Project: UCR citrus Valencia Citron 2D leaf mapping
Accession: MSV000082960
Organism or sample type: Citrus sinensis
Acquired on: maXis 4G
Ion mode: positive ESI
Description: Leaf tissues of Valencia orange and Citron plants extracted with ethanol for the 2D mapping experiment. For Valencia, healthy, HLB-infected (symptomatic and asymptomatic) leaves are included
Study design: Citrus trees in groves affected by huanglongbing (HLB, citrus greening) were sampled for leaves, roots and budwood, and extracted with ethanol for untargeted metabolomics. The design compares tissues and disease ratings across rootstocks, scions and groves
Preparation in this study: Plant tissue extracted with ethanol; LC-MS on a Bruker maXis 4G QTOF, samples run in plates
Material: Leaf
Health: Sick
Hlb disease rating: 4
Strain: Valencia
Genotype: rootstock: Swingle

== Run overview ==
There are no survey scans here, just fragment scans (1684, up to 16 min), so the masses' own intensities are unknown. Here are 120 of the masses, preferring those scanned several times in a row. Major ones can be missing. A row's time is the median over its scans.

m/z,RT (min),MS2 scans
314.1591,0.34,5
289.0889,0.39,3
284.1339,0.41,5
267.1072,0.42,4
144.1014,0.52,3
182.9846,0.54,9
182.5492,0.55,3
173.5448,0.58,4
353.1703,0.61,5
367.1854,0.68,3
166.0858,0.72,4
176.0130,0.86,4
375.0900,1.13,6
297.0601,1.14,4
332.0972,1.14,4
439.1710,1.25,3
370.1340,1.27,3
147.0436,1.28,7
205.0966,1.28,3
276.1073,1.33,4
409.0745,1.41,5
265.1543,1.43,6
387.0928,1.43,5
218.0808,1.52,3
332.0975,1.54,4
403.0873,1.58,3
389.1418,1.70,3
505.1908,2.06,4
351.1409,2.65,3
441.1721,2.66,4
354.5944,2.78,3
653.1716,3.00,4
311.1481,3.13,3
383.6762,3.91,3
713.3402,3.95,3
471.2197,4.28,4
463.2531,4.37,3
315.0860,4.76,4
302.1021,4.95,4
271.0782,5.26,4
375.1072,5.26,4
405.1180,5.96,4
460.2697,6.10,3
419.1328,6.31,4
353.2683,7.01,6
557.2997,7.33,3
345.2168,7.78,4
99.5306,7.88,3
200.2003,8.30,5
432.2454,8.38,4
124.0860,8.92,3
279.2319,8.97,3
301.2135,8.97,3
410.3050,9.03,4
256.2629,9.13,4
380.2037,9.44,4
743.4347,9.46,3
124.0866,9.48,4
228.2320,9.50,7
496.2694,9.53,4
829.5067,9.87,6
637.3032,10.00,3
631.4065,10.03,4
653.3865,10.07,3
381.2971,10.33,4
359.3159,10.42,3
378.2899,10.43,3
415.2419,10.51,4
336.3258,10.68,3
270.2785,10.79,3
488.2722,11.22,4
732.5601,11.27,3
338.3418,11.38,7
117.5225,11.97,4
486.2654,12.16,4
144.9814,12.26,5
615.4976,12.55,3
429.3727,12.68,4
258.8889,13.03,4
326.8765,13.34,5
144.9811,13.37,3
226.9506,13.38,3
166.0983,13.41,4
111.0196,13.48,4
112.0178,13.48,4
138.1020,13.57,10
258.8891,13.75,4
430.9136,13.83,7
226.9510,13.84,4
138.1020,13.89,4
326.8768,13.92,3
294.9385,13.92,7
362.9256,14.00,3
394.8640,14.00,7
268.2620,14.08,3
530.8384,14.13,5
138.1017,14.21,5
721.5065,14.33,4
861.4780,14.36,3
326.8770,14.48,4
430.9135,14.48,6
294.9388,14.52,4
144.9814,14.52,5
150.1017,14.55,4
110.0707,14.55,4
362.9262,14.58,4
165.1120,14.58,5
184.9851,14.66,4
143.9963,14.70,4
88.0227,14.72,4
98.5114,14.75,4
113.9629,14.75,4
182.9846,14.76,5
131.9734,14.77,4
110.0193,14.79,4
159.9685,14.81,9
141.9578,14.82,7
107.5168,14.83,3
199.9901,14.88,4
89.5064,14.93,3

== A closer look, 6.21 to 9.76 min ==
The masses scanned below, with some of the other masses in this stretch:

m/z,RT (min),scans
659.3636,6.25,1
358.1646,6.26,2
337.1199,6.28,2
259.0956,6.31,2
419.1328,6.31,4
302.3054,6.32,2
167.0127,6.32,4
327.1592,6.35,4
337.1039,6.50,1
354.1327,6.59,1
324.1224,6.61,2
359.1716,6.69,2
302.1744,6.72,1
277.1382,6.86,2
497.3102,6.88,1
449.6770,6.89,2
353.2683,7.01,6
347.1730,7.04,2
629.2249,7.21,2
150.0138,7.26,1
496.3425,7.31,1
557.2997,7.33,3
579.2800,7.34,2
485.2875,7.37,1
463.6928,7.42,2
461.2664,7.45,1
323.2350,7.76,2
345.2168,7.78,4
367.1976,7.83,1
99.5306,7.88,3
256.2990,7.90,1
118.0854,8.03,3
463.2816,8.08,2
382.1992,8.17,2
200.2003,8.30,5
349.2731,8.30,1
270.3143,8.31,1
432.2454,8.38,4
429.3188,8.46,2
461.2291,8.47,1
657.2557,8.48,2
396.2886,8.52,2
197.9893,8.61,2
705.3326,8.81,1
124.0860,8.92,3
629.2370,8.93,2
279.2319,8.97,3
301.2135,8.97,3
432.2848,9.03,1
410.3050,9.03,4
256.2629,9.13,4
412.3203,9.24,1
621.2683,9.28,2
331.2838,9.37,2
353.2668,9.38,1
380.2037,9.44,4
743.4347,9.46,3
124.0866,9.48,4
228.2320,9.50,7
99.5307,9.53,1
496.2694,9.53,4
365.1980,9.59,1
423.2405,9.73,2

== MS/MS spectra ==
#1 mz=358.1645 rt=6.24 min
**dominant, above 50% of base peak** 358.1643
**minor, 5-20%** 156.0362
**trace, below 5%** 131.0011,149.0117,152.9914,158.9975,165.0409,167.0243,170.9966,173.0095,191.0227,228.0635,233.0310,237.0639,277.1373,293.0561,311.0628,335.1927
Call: Best ion formula, uncertain: C20H24NO5+. This scan alone may not settle the call.

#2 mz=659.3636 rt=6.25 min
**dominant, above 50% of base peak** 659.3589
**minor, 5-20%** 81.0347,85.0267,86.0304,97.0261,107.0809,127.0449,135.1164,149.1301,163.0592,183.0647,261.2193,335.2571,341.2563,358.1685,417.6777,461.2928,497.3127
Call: Best ion formula, uncertain: C33H55O13+. This scan alone may not settle the call.

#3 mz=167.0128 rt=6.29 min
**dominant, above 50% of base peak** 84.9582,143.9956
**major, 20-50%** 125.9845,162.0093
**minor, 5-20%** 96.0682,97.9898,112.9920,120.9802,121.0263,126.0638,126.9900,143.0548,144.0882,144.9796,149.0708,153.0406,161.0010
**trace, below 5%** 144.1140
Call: Likely manganese adduct ion: MnC6H10NO+.

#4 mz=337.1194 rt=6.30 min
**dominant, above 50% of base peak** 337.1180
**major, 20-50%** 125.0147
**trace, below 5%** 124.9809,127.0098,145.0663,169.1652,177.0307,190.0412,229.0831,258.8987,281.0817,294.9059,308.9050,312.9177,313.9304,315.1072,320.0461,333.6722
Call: Likely Fenbuconazole, N#CC(CCc1ccc(Cl)cc1)(Cn1cncn1)c1ccccc1 (C19H17ClN4, [M+H]+). This scan alone may not settle the call.
Annotated peaks: 125.0147 C7H6Cl+ chlorobenzyl; 281.0817 C17H14ClN2+ loss of C2H4N2; 337.1180 C19H18ClN4+ precursor
Chance of each structure for C19H17ClN4 [M+H]+: Fenbuconazole, N#CC(CCc1ccc(Cl)cc1)(Cn1cncn1)c1ccccc1 (0.74); other (0.26)

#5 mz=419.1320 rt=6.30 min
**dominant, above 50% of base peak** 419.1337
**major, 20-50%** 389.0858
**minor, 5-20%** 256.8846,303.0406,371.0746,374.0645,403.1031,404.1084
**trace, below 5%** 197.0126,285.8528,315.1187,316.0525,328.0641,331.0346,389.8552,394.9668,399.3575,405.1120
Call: Likely formula C21H22O9 ([M+H]+, ion C21H23O9+).

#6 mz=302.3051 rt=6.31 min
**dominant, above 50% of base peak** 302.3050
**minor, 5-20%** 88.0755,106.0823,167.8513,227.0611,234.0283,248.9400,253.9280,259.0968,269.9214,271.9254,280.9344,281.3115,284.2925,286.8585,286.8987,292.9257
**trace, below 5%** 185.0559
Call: Best ion formula, uncertain: C18H40NO2+.

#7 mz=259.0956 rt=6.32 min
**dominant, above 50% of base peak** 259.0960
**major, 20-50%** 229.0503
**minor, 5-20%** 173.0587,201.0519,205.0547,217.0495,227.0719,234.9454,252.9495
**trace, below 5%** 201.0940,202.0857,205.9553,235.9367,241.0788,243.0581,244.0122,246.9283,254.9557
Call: Likely formula C15H14O4 ([M+H]+, ion C15H15O4+).

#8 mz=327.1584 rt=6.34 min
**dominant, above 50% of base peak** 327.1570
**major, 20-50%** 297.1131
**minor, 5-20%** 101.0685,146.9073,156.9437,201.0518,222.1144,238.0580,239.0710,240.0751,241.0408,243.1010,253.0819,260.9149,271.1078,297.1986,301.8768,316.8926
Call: Best ion formula, uncertain: C20H23O4+.

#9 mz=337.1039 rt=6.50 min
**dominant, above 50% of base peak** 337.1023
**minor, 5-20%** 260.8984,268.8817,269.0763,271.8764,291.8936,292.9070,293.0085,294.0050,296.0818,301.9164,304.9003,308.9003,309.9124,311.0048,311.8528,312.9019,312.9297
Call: Best ion formula, uncertain: C18H18NaO5+. This ion alone may not settle the call.

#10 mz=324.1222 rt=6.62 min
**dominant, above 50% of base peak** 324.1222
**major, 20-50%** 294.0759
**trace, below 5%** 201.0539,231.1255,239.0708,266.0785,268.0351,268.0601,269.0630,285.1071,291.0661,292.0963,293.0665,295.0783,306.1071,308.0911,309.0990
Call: Ion formula C19H18NO4+; adduct and structure open. Likely class: Quinolines and derivatives.
Annotated peaks: 239.0708 C15H11O3+ loss of C4H7NO; 266.0785 C16H12NO3+ loss of C3H6O; 268.0601 C15H10NO4+ loss of C4H8; 292.0963 C18H14NO3+ loss of CH4O; 294.0759 C17H12NO4+ loss of C2H6; 308.0911 C18H14NO4+ loss of CH4; 324.1222 C19H18NO4+ precursor

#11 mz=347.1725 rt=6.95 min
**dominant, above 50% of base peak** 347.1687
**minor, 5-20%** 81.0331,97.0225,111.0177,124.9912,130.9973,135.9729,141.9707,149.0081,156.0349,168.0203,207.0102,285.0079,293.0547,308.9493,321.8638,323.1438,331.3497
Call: Low-mass fragments fit 111.0177 C4H3N2O2+.

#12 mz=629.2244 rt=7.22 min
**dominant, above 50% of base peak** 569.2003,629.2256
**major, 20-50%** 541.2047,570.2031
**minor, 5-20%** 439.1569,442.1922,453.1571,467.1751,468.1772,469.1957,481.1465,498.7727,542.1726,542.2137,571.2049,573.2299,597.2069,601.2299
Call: Losses from the precursor: CO to 601.2299, C2H4O2 to 569.2003, C6H10O5 to 467.1751.

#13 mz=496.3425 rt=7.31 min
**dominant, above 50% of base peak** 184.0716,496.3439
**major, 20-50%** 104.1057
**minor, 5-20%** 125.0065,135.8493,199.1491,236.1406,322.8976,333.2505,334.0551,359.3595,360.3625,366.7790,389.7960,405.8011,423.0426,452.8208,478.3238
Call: Level 3: LPC 16:0 | C24H50NO7P | [M+H]+. The spectrum gives chain length, not branching or attachment site.
Annotated peaks: 104.1057 C5H14NO+; 184.0716 C5H15NO4P+; 199.1491 C15H19+; 236.1406 C10H23NO3P+; 496.3439 C24H51NO7P+ precursor

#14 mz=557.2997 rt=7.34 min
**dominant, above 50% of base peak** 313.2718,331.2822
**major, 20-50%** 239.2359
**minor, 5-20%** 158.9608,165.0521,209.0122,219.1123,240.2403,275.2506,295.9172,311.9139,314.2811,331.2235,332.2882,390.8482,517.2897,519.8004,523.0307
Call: A weak lead: SQMG 16:0, C25H48O11S, [M+H]+.
Annotated peaks: 209.0122 C6H9O6S+; 239.2359 C16H31O+; 313.2718 C19H37O3+; 331.2822 C19H39O4+

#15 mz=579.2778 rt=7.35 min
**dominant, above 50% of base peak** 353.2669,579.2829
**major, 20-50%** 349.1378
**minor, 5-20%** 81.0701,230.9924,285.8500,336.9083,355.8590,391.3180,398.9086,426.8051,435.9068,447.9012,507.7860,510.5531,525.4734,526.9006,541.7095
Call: Comes out with scan 14, and the two masses fit one molecule, C25H48O11S, as [M+H]+ there and [M+Na]+ here. So this ion is probably C25H48NaO11S+.

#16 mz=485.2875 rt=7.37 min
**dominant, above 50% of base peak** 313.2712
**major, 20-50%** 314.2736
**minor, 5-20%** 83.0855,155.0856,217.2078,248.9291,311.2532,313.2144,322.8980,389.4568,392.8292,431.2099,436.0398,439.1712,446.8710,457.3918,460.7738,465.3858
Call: Probably LPG 16:0, C22H45O9P, as [M+H]+.
Annotated peaks: 83.0855 C6H11+; 155.0856 C12H11+; 313.2144 C14H34O5P+ loss of C8H12O4; 313.2712 C19H37O3+ loss of C3H9O6P

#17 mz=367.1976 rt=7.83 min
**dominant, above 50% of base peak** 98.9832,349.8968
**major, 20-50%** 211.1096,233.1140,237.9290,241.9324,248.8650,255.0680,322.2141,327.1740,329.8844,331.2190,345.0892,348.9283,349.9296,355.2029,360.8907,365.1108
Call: Losses from the precursor: HCl to 331.2190.

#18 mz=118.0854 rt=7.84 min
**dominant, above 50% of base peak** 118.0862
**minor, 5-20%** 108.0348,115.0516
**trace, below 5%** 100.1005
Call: Best ion formula, uncertain: C5H12NO2+.

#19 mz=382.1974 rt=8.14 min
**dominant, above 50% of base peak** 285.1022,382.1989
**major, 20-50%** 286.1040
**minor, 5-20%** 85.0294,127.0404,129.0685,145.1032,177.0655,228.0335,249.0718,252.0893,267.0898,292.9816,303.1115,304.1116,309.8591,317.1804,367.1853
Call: Low-mass fragments fit 85.0294 C4H5O2+.

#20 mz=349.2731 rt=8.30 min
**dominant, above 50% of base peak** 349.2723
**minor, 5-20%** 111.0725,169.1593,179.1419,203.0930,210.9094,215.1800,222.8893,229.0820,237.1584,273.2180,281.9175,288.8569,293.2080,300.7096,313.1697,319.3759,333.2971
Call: Best ion formula, uncertain: C22H37O3+. This scan alone may not settle the call.

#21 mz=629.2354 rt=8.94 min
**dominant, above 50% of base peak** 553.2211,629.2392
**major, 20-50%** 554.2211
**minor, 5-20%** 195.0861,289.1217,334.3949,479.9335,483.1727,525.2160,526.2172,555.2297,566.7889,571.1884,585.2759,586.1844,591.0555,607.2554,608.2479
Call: Best ion formula, uncertain: C35H34N4NaO6+. This ion alone may not settle the call.
Annotated peaks: 483.1727 C32H23N2O3+; 555.2297 C34H32N2NaO4+ loss of CH2N2O2; 571.1884 C33H28N2NaO6+ loss of C2H6N2; 629.2392 C35H34N4NaO6+ precursor

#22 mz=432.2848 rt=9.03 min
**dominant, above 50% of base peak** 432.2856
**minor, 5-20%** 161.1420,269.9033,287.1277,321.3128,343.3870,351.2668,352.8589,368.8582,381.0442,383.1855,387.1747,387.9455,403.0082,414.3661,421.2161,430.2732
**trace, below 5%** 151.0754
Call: Ion formula C27H39NNaO2+; adduct and structure open. This ion alone may not settle the call.

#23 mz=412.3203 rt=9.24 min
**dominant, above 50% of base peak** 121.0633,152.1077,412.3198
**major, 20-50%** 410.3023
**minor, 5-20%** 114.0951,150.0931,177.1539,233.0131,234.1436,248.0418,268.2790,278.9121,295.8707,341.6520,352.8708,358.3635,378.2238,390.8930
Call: Ion formula C27H42NO2+; adduct and structure open.
Annotated peaks: 121.0633 C8H9O+; 152.1077 C9H14NO+; 412.3198 C27H42NO2+ precursor

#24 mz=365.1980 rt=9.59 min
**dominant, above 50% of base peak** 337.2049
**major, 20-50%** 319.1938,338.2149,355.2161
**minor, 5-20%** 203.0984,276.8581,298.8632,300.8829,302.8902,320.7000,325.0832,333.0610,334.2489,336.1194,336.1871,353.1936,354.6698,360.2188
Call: Losses from the precursor: CO to 337.2049, CH2O2 to 319.1938.

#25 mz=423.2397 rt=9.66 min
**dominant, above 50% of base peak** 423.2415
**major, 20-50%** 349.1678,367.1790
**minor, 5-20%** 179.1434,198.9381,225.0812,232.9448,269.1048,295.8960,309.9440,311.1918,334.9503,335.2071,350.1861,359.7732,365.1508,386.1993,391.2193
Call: Losses from the precursor: C4H8 to 367.1790.

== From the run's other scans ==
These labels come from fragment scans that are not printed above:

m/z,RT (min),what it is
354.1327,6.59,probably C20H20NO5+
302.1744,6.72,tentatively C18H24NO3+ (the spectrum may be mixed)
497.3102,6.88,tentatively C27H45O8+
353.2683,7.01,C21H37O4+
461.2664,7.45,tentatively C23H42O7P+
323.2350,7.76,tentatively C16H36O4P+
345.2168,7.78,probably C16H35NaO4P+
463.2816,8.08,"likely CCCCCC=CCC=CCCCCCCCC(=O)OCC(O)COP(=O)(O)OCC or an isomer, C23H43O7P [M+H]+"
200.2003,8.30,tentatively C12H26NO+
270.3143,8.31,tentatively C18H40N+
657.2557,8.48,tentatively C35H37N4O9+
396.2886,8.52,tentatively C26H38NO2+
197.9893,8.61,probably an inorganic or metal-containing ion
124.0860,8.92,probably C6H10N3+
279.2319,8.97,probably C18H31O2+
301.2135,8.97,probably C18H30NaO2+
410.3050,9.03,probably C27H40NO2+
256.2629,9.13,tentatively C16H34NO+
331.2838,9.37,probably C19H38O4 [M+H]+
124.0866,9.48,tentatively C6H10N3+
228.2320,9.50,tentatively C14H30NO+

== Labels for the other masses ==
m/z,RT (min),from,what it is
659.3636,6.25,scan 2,tentatively C33H55O13+
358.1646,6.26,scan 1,tentatively C20H24NO5+
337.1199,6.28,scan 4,"likely Fenbuconazole, C19H17ClN4 [M+H]+"
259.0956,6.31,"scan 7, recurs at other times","probably C15H14O4 [M+H]+ (perhaps background, or a peak's tail)"
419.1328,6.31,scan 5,probably C21H22O9 [M+H]+
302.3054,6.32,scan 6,tentatively C18H40NO2+
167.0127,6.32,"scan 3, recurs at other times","probably a manganese adduct ion (perhaps background, or a peak's tail)"
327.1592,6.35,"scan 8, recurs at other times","tentatively C20H23O4+ (perhaps background, or a peak's tail)"
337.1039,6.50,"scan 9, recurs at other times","tentatively C18H18NaO5+ (perhaps background, or a peak's tail)"
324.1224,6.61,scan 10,C19H18NO4+
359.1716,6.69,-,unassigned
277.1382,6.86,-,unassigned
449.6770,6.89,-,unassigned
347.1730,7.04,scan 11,unassigned
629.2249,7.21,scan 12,unassigned
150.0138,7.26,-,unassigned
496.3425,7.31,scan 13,"LPC 16:0, C24H50NO7P [M+H]+"
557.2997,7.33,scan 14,"tentatively SQMG 16:0, C25H48O11S [M+H]+"
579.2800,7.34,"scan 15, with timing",probably [M+Na]+ of the molecule that gives 557.2997 (tentatively SQMG 16:0)
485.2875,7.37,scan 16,"likely LPG 16:0, C22H45O9P [M+H]+"
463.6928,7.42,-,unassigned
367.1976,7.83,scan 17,unassigned
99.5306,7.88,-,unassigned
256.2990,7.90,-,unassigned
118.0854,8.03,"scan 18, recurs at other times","tentatively C5H12NO2+ (perhaps background, or a peak's tail)"
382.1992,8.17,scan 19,unassigned
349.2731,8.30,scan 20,tentatively C22H37O3+
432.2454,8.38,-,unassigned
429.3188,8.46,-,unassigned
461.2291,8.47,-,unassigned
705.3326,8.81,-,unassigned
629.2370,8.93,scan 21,tentatively C35H34N4NaO6+
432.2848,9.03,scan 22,probably C27H39NNaO2+
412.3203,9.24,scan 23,C27H42NO2+
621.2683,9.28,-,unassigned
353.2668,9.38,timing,probably [M+Na]+ of the molecule that gives 331.2838 (C19H38O4)
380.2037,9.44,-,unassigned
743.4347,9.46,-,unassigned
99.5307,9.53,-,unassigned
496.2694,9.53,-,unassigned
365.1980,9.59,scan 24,unassigned
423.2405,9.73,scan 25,unassigned

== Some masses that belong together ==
- At 7.33 min, 2 masses probably come from one molecule, tentatively SQMG 16:0 (C25H48O11S): 557.2997 [M+H]+ and 579.2800 [M+Na]+.
- At 9.37 min, 2 masses probably come from one molecule, C19H38O4: 331.2838 [M+H]+ and 353.2668 [M+Na]+.